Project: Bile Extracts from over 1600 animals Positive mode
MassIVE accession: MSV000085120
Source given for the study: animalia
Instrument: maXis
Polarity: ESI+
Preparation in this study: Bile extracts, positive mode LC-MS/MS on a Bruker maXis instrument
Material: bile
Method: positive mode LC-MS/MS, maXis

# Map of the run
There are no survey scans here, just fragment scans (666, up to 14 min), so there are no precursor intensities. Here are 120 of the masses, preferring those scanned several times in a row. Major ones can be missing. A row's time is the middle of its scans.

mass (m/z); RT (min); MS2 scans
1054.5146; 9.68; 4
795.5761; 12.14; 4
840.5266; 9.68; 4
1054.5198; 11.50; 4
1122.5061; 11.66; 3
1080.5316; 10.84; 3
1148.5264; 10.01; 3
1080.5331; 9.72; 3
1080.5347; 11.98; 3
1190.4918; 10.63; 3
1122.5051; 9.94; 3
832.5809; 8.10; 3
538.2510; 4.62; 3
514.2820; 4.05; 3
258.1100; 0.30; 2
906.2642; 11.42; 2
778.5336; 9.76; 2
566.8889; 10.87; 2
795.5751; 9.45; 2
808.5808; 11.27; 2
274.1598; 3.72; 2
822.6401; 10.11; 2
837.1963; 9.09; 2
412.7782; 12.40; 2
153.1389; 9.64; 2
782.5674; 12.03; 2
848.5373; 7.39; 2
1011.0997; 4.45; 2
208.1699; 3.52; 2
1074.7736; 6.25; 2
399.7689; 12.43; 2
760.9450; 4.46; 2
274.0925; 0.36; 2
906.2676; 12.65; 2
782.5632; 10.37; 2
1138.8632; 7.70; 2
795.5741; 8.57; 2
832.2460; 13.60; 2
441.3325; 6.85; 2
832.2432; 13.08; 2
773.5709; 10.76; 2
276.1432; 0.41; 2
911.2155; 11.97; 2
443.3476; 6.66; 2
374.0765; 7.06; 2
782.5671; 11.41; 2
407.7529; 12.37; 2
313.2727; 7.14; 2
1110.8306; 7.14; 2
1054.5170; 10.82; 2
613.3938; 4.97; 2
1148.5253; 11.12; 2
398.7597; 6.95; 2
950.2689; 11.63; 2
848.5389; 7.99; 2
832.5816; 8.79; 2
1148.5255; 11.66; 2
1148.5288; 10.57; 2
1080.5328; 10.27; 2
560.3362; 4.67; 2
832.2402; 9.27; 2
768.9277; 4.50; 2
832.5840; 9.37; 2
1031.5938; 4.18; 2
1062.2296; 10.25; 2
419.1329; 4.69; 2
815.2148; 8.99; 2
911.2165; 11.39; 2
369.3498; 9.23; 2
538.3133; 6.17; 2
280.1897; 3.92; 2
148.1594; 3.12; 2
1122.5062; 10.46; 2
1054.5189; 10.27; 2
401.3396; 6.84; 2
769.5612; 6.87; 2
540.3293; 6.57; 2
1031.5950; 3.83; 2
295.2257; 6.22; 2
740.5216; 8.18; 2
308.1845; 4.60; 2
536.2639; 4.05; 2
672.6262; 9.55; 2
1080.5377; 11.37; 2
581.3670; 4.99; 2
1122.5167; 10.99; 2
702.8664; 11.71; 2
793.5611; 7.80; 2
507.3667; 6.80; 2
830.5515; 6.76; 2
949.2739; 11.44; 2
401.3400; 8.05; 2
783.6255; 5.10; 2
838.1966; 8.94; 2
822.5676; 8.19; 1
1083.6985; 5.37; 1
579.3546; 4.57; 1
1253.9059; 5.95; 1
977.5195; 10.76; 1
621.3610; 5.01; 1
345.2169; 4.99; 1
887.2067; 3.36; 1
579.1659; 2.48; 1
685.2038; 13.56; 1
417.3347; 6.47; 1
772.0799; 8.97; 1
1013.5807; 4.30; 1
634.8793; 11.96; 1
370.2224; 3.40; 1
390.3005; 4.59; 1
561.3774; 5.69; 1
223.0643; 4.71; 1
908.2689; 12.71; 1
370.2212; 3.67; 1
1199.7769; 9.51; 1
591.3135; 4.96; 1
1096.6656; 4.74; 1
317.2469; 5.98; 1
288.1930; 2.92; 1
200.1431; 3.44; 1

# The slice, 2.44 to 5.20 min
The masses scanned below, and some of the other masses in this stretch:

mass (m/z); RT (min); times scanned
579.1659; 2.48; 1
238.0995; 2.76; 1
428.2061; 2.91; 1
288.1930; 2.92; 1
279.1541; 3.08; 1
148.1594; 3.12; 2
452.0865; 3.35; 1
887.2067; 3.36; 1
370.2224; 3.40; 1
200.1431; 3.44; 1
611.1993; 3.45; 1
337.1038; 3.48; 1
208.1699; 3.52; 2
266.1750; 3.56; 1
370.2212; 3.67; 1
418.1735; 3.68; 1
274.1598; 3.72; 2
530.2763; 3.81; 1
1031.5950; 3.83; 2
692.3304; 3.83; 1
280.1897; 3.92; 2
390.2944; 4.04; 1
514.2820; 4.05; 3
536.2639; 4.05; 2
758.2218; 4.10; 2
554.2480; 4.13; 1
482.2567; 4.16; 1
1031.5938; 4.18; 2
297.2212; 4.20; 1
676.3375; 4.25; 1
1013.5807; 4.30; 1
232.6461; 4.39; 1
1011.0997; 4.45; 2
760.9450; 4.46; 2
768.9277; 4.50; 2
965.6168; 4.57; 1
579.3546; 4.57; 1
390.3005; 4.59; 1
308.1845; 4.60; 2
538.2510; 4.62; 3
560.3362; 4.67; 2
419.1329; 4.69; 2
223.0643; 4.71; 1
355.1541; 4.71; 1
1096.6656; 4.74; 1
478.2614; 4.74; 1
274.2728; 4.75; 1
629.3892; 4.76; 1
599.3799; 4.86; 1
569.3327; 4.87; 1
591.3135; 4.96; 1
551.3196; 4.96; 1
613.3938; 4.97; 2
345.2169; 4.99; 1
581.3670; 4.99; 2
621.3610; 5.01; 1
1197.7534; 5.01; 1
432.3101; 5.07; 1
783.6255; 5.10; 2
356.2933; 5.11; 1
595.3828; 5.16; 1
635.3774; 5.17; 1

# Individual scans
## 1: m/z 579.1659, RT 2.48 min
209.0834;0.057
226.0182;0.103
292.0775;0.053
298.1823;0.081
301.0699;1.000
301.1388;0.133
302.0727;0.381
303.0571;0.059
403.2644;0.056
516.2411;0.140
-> Tentative composition C27H31O14+. This scan alone may not settle the call. (p = 0.62).
Possible structures for C27H30O14 [M+H]+ (probability):
  COc1cc(O)c2c(=O)c(OC3OCC(O)C(O)C3OC3OC(C)C(O)C(O)C3O)c(-c3ccc(O)cc3)oc2c1 (9%)
  COc1cc(O)c2c(=O)c(OC3OC(CO)C(O)C3OC3OC(C)C(O)C(O)C3O)c(-c3ccc(O)cc3)oc2c1 (6%)
  COc1cc(-c2cc(=O)c3c(O)cc(OC4OC(C)C(O)C(O)C4OC4OCC(O)C(O)C4O)cc3o2)ccc1O (5%)
  something else (80%)
Annotated peaks:
  301.0699: C16H13O6+
  303.0571: C8H15O12+

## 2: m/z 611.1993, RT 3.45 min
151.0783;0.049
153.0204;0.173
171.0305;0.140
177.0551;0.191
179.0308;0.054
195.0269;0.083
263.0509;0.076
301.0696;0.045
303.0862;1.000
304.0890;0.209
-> [M+H]+ of C28H34O15; a weak lead is Hesperidin, COc1ccc(C2CC(=O)c3c(O)cc(OC4OC(COC5OC(C)C(O)C(O)C5O)C(O)C(O)C4O)cc3O2)cc1O or something close to it. (p = 0.50). Class: Flavonoids.
Annotated peaks:
  177.0551: C10H9O3+
  301.0696: C16H13O6+
  303.0862: C16H15O6+

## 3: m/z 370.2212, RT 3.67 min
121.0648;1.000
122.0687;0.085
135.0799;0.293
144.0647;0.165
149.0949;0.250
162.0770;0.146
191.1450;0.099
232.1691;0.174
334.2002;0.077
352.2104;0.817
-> C19H32NO6+; most likely C19H31NO6 as [M+H]+. No structure assigned. (p = 0.83).
Annotated peaks:
  121.0648: C8H9O+
  135.0799: C9H11O+
  144.0647: C6H10NO3+
  162.0770: C6H12NO4+
  232.1691: C15H22NO+
  334.2002: C19H28NO4+ loss of 2 H2O
  352.2104: C19H30NO5+ loss of H2O

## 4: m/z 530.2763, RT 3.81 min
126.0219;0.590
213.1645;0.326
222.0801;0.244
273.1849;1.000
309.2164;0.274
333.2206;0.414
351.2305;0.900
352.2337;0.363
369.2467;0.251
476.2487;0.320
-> Tentative composition C26H44NO8S+. (p = 0.87). Class: Steroids and steroid derivatives.
Possible structures for C26H43NO8S [M+H]+ (probability):
  CC(C=CC(=O)NCCS(=O)(=O)O)C1CCC2C3C(O)C(O)C4CC(O)CCC4(C)C3CC(O)C12C (17%)
  something else (83%)
Annotated peaks:
  126.0219: C2H8NO3S+
  213.1645: C16H21+
  222.0801: C8H16NO4S+
  273.1849: C18H25O2+
  333.2206: C24H29O+
  351.2305: C24H31O2+
  476.2487: C26H38NO5S+ loss of 3 H2O

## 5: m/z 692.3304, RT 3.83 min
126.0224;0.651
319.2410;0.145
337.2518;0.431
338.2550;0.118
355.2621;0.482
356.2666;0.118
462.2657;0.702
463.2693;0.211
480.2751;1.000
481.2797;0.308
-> C32H54NO13S+; most likely C32H53NO13S as [M+H]+. No structure assigned. (p = 0.93). Class: Steroids and steroid derivatives.
Annotated peaks:
  126.0224: C2H8NO3S+
  319.2410: C24H31+
  337.2518: C24H33O+
  355.2621: C24H35O2+
  480.2751: C29H38NO5+

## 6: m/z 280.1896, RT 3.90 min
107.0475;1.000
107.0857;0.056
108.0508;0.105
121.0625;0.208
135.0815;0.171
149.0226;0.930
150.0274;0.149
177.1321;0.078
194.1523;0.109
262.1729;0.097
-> The ion is C16H26NO3+. This scan alone may not settle the call. Some main peaks are unassigned, so the spectrum may be mixed.

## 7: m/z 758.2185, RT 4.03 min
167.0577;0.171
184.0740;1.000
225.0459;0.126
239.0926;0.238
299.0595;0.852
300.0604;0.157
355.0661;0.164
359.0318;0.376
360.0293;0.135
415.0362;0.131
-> Likely siloxane background ion. (p = 0.95)

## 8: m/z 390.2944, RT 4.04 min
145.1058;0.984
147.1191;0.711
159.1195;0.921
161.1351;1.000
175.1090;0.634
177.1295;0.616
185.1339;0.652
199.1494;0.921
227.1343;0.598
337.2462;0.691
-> No confident formula. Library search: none.

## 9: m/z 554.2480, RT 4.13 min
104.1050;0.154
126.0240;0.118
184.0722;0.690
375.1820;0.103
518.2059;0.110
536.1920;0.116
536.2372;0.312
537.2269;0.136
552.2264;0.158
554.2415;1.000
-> Neutral losses: H2O to 536.2372. No confident formula. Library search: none.

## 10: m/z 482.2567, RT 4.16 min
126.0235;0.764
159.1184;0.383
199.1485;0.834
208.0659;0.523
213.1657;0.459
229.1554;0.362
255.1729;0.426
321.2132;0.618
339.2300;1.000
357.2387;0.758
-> No confident formula. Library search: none.

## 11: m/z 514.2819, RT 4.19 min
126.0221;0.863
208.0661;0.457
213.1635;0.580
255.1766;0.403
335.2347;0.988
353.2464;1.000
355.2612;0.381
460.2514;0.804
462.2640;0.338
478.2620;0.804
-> [M+H]+ of C26H43NO7S; best candidate, uncertain: 7-oxo-taurodeoxycholate, CC(CCC(=O)NCCS(=O)(=O)O)C1CCC2C3C(=O)CC4CC(O)CCC4(C)C3CC(O)C12C. (p = 0.66). Class: Steroids and steroid derivatives.
Possible structures for C26H43NO7S [M+H]+ (probability):
  7-oxo-taurodeoxycholate, CC(CCC(=O)NCCS(=O)(=O)O)C1CCC2C3C(=O)CC4CC(O)CCC4(C)C3CC(O)C12C (66%)
  something else (34%)
Annotated peaks:
  126.0221: C2H8NO3S+
  213.1635: C16H21+
  255.1766: C15H27OS+
  353.2464: C24H33O2+
  460.2514: C26H38NO4S+ loss of 3 H2O
  478.2620: C26H40NO5S+ loss of 2 H2O

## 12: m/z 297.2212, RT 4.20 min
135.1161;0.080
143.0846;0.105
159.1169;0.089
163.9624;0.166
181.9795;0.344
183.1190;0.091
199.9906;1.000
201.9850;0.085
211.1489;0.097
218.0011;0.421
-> Fragments with one fitting formula: 159.1169 C12H15+, 135.1161 C10H15+. No confident formula. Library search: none.

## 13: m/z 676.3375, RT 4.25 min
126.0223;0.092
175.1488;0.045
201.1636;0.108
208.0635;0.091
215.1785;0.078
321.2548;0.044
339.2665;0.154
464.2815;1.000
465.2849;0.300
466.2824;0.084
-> Level 3: related to the [M+H]+ ion of 23-carboxy-7-hydroxy-24-norcholan-3-yl b-D-glucopyranosiduronic acid, CC(CCC(=O)O)C1CCC2C3C(O)CC4CC(OC5OC(C(=O)O)C(O)C(O)C5O)CCC4(C)C3CCC12C, with +C2H5NO2S (+107.0041 Da). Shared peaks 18, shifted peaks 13. Formula C32H53NO12S, [M+H]+. Probably taurine added as an amide; the site is not known. The scaffold is a hypothesis.
Annotated peaks:
  175.1488: C13H19+
  201.1636: C15H21+
  215.1785: C16H23+
  339.2665: C24H35O+

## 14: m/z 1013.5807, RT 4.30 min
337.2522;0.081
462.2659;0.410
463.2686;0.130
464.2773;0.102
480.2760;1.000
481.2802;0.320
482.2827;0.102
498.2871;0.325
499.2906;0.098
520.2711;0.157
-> Tentative composition C52H89N2O13S2+. Another ion of the same compound would help confirm this. (p = 0.80)

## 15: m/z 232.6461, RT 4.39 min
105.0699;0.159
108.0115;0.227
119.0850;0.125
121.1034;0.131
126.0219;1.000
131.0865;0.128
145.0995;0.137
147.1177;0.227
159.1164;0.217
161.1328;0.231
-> No confident formula. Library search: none.

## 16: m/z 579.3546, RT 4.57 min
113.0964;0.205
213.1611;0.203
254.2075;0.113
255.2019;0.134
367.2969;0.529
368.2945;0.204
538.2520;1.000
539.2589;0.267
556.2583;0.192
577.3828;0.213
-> Fragments with one fitting formula: 113.0964 C7H13O+. No confident formula. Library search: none.

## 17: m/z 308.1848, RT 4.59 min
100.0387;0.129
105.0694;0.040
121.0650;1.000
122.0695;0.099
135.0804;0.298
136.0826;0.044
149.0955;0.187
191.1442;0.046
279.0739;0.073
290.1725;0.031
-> C17H26NO4+; most likely C17H25NO4 as [M+H]+. No structure assigned. (p = 0.99).
Annotated peaks:
  100.0387: C4H6NO2+
  105.0694: C8H9+
  121.0650: C8H9O+
  135.0804: C9H11O+
  149.0955: C10H13O+
  191.1442: C13H19O+

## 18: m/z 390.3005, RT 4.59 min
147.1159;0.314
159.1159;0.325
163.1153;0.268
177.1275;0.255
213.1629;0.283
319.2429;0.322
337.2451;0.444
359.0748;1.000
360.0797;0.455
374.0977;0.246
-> Tentative composition C24H40NO3+. Some main peaks are unassigned, so the spectrum may be mixed.

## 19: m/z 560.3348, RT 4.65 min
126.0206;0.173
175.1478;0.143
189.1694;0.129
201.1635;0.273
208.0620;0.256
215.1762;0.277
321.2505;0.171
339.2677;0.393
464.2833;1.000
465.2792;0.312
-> No confident formula. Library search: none.

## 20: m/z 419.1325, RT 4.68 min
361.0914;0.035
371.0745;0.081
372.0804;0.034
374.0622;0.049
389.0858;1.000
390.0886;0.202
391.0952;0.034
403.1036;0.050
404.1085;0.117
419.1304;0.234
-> [M+H]+ of C21H22O9; a weak lead is 7-Hydroxy-3,3',4',5,6,8-hexamethoxyflavone, COc1ccc(-c2oc3c(OC)c(O)c(OC)c(OC)c3c(=O)c2OC)cc1OC or something close to it. (p = 0.53). Class: Flavonoids.
Annotated peaks:
  371.0745: C19H15O8+
  389.0858: C19H17O9+ loss of C2H6
  403.1036: C20H19O9+ loss of CH4
  404.1085: C20H20O9+•
  419.1304: C21H23O9+ precursor

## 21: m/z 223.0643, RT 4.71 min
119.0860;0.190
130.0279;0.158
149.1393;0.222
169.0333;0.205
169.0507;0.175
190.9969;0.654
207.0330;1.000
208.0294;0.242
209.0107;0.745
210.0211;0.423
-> Likely metal adduct ion. (p = 0.67)

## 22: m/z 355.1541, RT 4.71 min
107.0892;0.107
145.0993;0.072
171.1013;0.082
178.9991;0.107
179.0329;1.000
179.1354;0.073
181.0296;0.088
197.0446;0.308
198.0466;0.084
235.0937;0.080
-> The ion is C21H23O5+.

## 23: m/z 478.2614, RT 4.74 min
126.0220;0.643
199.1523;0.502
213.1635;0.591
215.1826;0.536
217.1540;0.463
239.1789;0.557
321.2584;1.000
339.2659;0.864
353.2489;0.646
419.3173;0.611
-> Tentative composition C26H40NO5S+. (p = 0.56).
Annotated peaks:
  126.0220: C2H8NO3S+
  199.1523: C12H23S+
  213.1635: C16H21+
  215.1826: C13H27S+
  239.1789: C18H23+
  321.2584: C24H33+
  353.2489: C24H33O2+

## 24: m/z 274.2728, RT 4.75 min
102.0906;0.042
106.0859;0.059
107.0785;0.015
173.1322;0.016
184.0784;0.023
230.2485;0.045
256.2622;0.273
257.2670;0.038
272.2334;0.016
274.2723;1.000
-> The ion is C16H36NO2+. (p = 1.00). Class: Fatty Acyls.
Annotated peaks:
  230.2485: C14H32NO+ loss of C2H4O
  256.2622: C16H34NO+ loss of H2O
  274.2723: C16H36NO2+ precursor

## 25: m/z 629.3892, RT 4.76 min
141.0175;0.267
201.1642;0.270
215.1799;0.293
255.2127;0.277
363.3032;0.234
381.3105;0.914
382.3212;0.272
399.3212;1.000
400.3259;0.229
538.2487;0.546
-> Tentative composition C33H57O11+. This scan alone may not settle the call. Some main peaks are unassigned, so the spectrum may be mixed.

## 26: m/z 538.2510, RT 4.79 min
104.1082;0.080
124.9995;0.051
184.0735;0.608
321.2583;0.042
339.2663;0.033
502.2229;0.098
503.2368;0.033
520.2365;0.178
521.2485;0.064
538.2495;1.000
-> Ranked ion formulas (unconfirmed): C27H37N3NaO7+, score 0.22. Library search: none.

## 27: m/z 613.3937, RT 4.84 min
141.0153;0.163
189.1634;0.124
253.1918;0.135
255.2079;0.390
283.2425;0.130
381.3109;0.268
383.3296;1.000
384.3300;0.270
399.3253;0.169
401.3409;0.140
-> C33H57O10+; most likely C33H56O10 as [M+H]+. No structure assigned. (p = 0.84). Class: Steroids and steroid derivatives.
Annotated peaks:
  189.1634: C14H21+
  283.2425: C21H31+
  383.3296: C27H43O+
  399.3253: C27H43O2+
  401.3409: C27H45O2+

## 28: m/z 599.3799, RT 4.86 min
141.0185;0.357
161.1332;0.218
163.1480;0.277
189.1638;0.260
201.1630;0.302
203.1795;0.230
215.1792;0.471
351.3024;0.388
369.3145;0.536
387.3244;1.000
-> C32H55O10+; most likely C32H54O10 as [M+H]+. No structure assigned. (p = 0.78).
Annotated peaks:
  141.0185: C6H5O4+
  161.1332: C12H17+
  163.1480: C12H19+
  189.1638: C14H21+
  201.1630: C15H21+
  203.1795: C15H23+
  215.1792: C16H23+
  369.3145: C26H41O+
  387.3244: C26H43O2+

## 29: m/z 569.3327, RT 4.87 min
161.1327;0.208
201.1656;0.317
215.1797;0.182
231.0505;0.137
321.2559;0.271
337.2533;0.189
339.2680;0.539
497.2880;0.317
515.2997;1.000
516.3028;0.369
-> C30H49O10+; most likely C30H48O10 as [M+H]+. No structure assigned. (p = 0.80). Class: Steroids and steroid derivatives.
Annotated peaks:
  161.1327: C12H17+
  215.1797: C16H23+
  231.0505: C9H11O7+
  339.2680: C24H35O+
  497.2880: C30H41O6+
  515.2997: C30H43O7+ loss of 3 H2O

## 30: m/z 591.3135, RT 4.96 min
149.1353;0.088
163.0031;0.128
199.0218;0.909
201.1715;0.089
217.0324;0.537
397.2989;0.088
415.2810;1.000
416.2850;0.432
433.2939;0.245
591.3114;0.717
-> C30H48NaO10+; most likely C30H48O10 as [M+Na]+. No structure assigned. (p = 0.89). Class: Steroids and steroid derivatives.
Possible structures for C30H48O10 [M+Na]+ (probability):
  chenodeoxycholoyl-24-O-(beta-glucuronate), CC(CCC(=O)OC1OC(C(=O)O)C(O)C(O)C1O)C1CCC2C3C(O)CC4CC(O)CCC4(C)C3CCC12C (18%)
  hyodeoxycholate 6-O-(beta-glucuronate), CC(CCC(=O)O)C1CCC2C3CC(OC4OC(C(=O)O)C(O)C(O)C4O)C4CC(O)CCC4(C)C3CCC12C (10%)
  CC(CCC(=O)O)C1CCC2C3C(O)CC4CC(OC5OC(C(=O)O)C(O)C(O)C5O)CCC4(C)C3CCC12C (7%)
  deoxycholoyl-24-O-(beta-glucuronate), CC(CCC(=O)OC1OC(C(=O)O)C(O)C(O)C1O)C1CCC2C3CCC4CC(O)CCC4(C)C3CC(O)C12C (7%)
  something else (58%)
Annotated peaks:
  199.0218: C6H8NaO6+
  217.0324: C6H10NaO7+
  415.2810: C24H40NaO4+
  591.3114: C30H48NaO10+ precursor

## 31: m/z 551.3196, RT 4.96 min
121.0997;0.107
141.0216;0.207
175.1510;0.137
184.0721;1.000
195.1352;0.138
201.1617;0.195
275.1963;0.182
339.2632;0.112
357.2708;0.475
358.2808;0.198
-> No confident formula. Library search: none.

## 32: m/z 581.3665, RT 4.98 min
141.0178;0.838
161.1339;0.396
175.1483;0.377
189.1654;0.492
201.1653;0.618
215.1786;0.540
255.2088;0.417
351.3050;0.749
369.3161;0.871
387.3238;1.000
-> Tentative composition C32H53O9+. Another ion of the same compound would help confirm this. (p = 0.64).
Annotated peaks:
  141.0178: C6H5O4+
  175.1483: C13H19+
  215.1786: C16H23+
  351.3050: C26H39+
  369.3161: C26H41O+
  387.3238: C26H43O2+

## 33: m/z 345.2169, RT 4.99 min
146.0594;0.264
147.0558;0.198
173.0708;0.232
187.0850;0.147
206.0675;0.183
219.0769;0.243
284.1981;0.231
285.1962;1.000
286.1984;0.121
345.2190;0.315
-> C20H29N2O3+; most likely C20H28N2O3 as [M+H]+. No structure assigned. (p = 0.83).
Annotated peaks:
  146.0594: C9H8NO+
  147.0558: C8H7N2O+
  173.0708: C10H9N2O+
  206.0675: C10H10N2O3+•
  219.0769: C11H11N2O3+
  285.1962: C18H25N2O+ loss of C2H4O2
  345.2190: C20H29N2O3+ precursor

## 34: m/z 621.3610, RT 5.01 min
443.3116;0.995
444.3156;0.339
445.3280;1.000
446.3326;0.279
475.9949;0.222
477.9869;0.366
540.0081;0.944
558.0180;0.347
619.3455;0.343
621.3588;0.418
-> Tentative composition C32H54NaO10+. Another ion of the same compound would help confirm this.

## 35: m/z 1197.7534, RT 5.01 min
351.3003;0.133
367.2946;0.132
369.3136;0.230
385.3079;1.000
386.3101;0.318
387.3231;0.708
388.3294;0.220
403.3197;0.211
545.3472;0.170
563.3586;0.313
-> Tentative composition C64H109O20+. Another ion of the same compound would help confirm this.

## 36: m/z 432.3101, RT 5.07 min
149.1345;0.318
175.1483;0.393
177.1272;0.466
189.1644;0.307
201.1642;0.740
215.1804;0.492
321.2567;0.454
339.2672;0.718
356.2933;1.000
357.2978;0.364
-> [M+H-H2O]+ of C26H43NO5; a weak lead is Glycoursodeoxycholic acid, CC(CCC(=O)NCC(=O)O)C1CCC2C3C(O)CC4CC(O)CCC4(C)C3CCC12C or something close to it. (p = 0.66). Class: Steroids and steroid derivatives.
Annotated peaks:
  175.1483: C13H19+
  177.1272: C12H17O+
  189.1644: C14H21+
  201.1642: C15H21+
  215.1804: C16H23+
  321.2567: C24H33+
  339.2672: C24H35O+ loss of C2H7NO3
  356.2933: C24H38NO+ loss of C2H4O3

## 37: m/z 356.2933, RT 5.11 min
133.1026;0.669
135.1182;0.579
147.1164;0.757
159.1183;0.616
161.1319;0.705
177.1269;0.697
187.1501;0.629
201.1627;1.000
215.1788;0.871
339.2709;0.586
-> C24H38NO+; most likely C24H41NO3 as [M+H-2H2O]+. No structure assigned. (p = 0.77). Class: Steroids and steroid derivatives.
Possible structures (probability):
  CC(CCC(N)=O)C1CCC2C3C(O)CC4CC(O)CCC4(C)C3CCC12C as [M+H-2H2O]+ (16%)
  CC(CCC(N)=O)C1CCC2C3CC(O)C4CC(O)CCC4(C)C3CCC12C as [M+H-2H2O]+ (in silico) (11%)
  CC(CCC(N)=O)C1CCC2C3=CCC4CC(O)CCC4(C)C3CCC21C as [M+H-H2O]+ (10%)
  something else (63%)
Annotated peaks:
  147.1164: C11H15+
  161.1319: C12H17+
  177.1269: C12H17O+
  201.1627: C15H21+
  215.1788: C16H23+

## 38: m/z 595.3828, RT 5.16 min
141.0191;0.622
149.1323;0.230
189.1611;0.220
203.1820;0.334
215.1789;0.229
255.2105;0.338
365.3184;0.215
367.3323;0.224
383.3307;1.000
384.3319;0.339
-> The ion is C33H55O9+. (p = 0.92). Class: Steroids and steroid derivatives.
Annotated peaks:
  141.0191: C6H5O4+
  149.1323: C11H17+
  215.1789: C16H23+
  255.2105: C19H27+
  365.3184: C27H41+
  383.3307: C27H43O+

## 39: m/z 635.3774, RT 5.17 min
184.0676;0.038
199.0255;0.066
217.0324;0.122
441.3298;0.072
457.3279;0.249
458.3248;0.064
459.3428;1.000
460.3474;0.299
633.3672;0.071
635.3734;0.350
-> C33H56NaO10+; most likely C33H56O10 as [M+Na]+. No structure assigned. Another ion of the same compound would help confirm this. (p = 0.70).
Annotated peaks:
  217.0324: C6H10NaO7+
  457.3279: C27H46NaO4+
  459.3428: C27H48NaO4+
  635.3734: C33H56NaO10+ precursor

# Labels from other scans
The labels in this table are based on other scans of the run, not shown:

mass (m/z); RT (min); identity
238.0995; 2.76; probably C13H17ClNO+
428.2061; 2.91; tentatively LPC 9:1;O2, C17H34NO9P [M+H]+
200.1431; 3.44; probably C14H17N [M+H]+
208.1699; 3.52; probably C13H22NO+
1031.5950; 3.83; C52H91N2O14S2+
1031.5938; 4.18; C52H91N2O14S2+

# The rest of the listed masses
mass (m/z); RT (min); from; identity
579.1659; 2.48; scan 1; tentatively C27H31O14+
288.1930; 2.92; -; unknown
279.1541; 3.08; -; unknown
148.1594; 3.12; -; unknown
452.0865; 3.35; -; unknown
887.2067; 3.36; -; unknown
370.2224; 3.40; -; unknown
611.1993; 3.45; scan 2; tentatively Hesperidin or an isomer, C28H34O15 [M+H]+
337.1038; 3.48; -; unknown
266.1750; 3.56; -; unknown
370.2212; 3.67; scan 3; probably C19H31NO6 [M+H]+
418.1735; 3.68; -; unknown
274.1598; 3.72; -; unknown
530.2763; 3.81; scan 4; tentatively C26H44NO8S+
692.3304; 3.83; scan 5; probably C32H53NO13S [M+H]+
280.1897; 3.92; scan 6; probably C16H26NO3+ (the spectrum may be mixed)
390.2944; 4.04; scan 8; unknown
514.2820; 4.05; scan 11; tentatively 7-oxo-taurodeoxycholate, C26H43NO7S [M+H]+
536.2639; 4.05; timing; probably [M+Na]+ of the molecule that gives 514.2820 (tentatively 7-oxo-taurodeoxycholate)
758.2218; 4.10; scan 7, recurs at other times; probably a siloxane background ion (perhaps background, or a peak's tail)
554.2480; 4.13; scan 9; unknown
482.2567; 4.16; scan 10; unknown
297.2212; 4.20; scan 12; unknown
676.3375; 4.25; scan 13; probably C32H53NO12S [M+H]+
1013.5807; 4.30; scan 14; tentatively C52H89N2O13S2+
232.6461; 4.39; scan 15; unknown
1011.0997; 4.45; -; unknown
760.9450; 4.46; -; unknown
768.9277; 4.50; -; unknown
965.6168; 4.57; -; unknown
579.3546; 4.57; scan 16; unknown
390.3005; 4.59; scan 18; tentatively C24H40NO3+ (the spectrum may be mixed)
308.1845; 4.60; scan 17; probably C17H25NO4 [M+H]+
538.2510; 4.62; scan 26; unknown
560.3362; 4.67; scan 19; unknown
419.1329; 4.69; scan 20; tentatively 7-Hydroxy-3,3',4',5,6,8-hexamethoxyflavone or an isomer, C21H22O9 [M+H]+
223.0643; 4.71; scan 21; probably a metal adduct ion
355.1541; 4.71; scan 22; probably C21H23O5+
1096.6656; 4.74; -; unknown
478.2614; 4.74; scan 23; tentatively C26H40NO5S+
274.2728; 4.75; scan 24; C16H36NO2+
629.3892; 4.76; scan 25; tentatively C33H57O11+ (the spectrum may be mixed)
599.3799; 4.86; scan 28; probably C32H54O10 [M+H]+
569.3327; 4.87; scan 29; probably C30H48O10 [M+H]+
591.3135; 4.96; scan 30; probably C30H48O10 [M+Na]+
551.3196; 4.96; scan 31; unknown
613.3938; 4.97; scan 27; probably C33H56O10 [M+H]+
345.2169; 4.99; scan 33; probably C20H28N2O3 [M+H]+
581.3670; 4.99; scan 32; tentatively C32H53O9+
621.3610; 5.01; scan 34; tentatively C32H54NaO10+
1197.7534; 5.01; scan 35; tentatively C64H109O20+
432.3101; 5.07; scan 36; tentatively Glycoursodeoxycholic acid or an isomer, C26H43NO5 [M+H-H2O]+
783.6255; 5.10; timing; probably [2M+H]+ of the molecule that gives 356.2933 (C24H41NO3)
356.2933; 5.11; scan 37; probably C24H41NO3 [M+H-2H2O]+
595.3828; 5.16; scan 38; C33H55O9+
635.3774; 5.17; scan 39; probably C33H56O10 [M+Na]+

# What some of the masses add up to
- At 4.05 min, 2 masses probably come from one molecule, tentatively 7-oxo-taurodeoxycholate (C26H43NO7S): 514.2820 [M+H]+ and 536.2639 [M+Na]+.
- At 5.11 min, 2 masses probably come from one molecule, C24H41NO3: 356.2933 [M+H-2H2O]+ and 783.6255 [2M+H]+.